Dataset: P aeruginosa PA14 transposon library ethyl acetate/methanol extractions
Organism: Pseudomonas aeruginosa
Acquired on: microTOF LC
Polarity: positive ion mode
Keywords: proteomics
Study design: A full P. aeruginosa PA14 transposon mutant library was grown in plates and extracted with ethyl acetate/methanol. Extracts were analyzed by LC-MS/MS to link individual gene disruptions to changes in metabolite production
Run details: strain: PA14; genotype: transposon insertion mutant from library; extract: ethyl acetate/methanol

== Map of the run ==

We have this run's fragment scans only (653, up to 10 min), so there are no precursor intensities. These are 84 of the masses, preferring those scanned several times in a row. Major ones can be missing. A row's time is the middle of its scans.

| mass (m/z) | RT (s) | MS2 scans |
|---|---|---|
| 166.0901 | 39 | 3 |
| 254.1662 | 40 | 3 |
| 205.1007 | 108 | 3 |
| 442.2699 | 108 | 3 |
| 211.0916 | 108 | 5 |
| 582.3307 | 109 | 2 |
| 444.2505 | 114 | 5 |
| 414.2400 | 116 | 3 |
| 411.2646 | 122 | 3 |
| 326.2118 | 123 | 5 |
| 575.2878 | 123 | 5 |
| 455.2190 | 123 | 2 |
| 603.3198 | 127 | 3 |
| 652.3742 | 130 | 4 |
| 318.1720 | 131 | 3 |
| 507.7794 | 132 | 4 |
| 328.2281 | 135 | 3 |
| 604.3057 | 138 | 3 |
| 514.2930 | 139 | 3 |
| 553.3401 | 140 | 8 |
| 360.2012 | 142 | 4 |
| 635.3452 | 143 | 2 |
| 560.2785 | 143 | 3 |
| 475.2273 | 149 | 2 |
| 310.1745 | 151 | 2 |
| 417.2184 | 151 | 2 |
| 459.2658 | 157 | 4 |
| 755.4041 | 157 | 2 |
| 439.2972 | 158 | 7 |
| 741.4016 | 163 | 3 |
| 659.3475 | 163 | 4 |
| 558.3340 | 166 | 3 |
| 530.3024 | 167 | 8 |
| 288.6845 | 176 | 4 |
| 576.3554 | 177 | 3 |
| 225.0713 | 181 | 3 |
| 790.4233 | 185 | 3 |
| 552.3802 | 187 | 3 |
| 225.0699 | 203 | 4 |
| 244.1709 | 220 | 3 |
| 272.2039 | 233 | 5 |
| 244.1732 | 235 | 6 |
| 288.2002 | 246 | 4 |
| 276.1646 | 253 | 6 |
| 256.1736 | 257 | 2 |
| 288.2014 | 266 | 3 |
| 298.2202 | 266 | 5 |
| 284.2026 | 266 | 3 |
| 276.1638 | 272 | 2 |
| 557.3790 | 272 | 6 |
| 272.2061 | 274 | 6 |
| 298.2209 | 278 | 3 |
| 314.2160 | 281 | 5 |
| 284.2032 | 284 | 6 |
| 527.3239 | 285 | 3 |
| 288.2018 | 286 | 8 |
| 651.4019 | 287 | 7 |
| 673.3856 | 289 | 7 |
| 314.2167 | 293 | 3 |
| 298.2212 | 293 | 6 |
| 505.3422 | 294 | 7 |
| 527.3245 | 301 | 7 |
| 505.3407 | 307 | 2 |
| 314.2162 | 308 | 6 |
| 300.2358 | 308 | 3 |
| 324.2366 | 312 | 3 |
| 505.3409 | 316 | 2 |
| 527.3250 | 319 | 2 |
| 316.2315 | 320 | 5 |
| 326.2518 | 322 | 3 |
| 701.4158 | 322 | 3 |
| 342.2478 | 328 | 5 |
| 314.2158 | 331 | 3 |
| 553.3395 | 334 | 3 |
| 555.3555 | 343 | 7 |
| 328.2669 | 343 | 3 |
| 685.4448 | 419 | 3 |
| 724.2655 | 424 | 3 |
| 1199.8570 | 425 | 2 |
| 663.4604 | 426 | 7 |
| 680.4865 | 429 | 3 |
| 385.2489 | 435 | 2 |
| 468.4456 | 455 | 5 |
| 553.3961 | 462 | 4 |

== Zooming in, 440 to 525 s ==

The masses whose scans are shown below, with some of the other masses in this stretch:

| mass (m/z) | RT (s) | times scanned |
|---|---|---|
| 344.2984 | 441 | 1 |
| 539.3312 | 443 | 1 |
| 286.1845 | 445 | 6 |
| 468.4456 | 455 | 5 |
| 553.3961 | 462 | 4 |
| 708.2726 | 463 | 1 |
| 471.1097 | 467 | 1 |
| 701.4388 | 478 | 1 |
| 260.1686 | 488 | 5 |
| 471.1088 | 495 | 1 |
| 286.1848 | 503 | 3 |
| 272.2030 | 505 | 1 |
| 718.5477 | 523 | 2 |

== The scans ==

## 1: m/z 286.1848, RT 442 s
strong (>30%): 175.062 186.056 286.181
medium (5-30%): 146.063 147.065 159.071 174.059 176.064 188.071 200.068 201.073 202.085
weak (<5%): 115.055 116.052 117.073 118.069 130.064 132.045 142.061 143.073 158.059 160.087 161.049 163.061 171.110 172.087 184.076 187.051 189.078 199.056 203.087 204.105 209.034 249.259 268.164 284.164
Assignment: Probably not a sample metabolite as such: calcium adduct ion, CaC15H29NNa+. Estimated probability 0.79.

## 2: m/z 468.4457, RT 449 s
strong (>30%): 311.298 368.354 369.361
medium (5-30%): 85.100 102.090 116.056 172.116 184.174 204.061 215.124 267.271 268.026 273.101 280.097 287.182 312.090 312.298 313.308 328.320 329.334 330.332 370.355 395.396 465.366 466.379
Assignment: Ion formula probably C29H58NO3+. A better scan would help confirm this. Estimated probability 0.74.
Fragment ions:
85.100 = C6H13+
102.090 = C5H12NO+
267.271 = C18H35O+
311.298 = C20H39O2+
313.308 = C20H41O2+
328.320 = C20H42NO2+
368.354 = C23H46NO2+

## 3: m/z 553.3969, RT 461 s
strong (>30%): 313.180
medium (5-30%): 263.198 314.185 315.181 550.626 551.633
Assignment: Likely formula C30H58O5S ([M+Na]+, ion C30H58NaO5S+). Estimated probability 0.71.
Structure candidates for C30H58O5S [M+Na]+, most likely first:
Didodecyl 3,3'-sulphinylbispropionate, CCCCCCCCCCCCOC(=O)CC[S+]([O-])CCC(=O)OCCCCCCCCCCCC: 0.37
something else: 0.63

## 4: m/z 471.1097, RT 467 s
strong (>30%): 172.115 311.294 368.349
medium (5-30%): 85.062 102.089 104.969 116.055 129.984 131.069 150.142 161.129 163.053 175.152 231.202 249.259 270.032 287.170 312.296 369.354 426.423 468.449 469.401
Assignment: Ion formula probably C26H16N4NaO4+. This ion alone may not settle the call. Much of the strong signal is not assigned to this ion.

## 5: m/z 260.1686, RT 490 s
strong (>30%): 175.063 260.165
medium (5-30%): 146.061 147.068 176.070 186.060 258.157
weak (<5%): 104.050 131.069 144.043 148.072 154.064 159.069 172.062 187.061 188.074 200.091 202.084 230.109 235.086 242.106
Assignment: Likely formula C16H21NO2 ([M+H]+, ion C16H22NO2+). Estimated probability 0.73.
Structure candidates for C16H21NO2 [M+H]+, most likely first:
2-heptyl-3-hydroxy-4(1H)-Quinolone, CCCCCCCc1nc2ccccc2c(O)c1O: 0.24
something else: 0.76
Fragment ions:
104.050 = C7H6N+
144.043 = C9H6NO+
146.061 = C9H8NO+
176.070 = C10H10NO2+
202.084 = C12H12NO2+
260.165 = precursor

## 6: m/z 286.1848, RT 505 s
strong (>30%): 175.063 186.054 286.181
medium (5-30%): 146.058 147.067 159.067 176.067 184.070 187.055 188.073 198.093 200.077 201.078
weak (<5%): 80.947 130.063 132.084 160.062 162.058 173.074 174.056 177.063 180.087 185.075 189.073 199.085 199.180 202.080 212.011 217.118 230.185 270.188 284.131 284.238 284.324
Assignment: Probably not a sample metabolite as such: calcium adduct ion, CaC15H29NNa+. Estimated probability 0.79.

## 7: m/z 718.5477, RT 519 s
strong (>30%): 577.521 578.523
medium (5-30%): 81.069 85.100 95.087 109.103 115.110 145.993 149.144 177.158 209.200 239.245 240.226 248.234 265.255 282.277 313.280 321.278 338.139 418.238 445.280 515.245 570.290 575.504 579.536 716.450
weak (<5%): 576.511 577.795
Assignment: Likely formula C39H76NO8P ([M+H]+, ion C39H77NO8P+). A better scan would help confirm this. Estimated probability 0.77.
Fragment ions:
81.069 = C6H9+
85.100 = C6H13+
95.087 = C7H11+
109.103 = C8H13+
248.234 = C17H30N+
265.255 = C18H33O+
282.277 = C18H36NO+
321.278 = C21H37O2+
575.504 = C37H67O4+
577.521 = C37H69O4+
579.536 = C37H71O4+

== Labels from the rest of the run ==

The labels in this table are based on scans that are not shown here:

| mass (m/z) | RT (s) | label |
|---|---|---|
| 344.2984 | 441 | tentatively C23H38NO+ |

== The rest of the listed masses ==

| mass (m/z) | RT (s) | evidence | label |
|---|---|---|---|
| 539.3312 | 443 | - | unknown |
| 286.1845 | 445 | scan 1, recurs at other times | probably a calcium adduct ion (perhaps background, or a peak's tail) |
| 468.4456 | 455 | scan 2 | tentatively C29H58NO3+ |
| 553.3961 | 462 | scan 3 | probably C30H58O5S [M+Na]+ |
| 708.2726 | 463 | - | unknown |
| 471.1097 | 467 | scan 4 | tentatively C26H16N4NaO4+ (the spectrum may be mixed) |
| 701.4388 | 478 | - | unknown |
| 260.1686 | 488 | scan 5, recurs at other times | probably C16H21NO2 [M+H]+ (perhaps background, or a peak's tail) |
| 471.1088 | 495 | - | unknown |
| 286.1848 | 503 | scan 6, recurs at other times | probably a calcium adduct ion (perhaps background, or a peak's tail) |
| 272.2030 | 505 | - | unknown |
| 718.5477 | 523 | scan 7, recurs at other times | probably C39H76NO8P [M+H]+ (perhaps background, or a peak's tail) |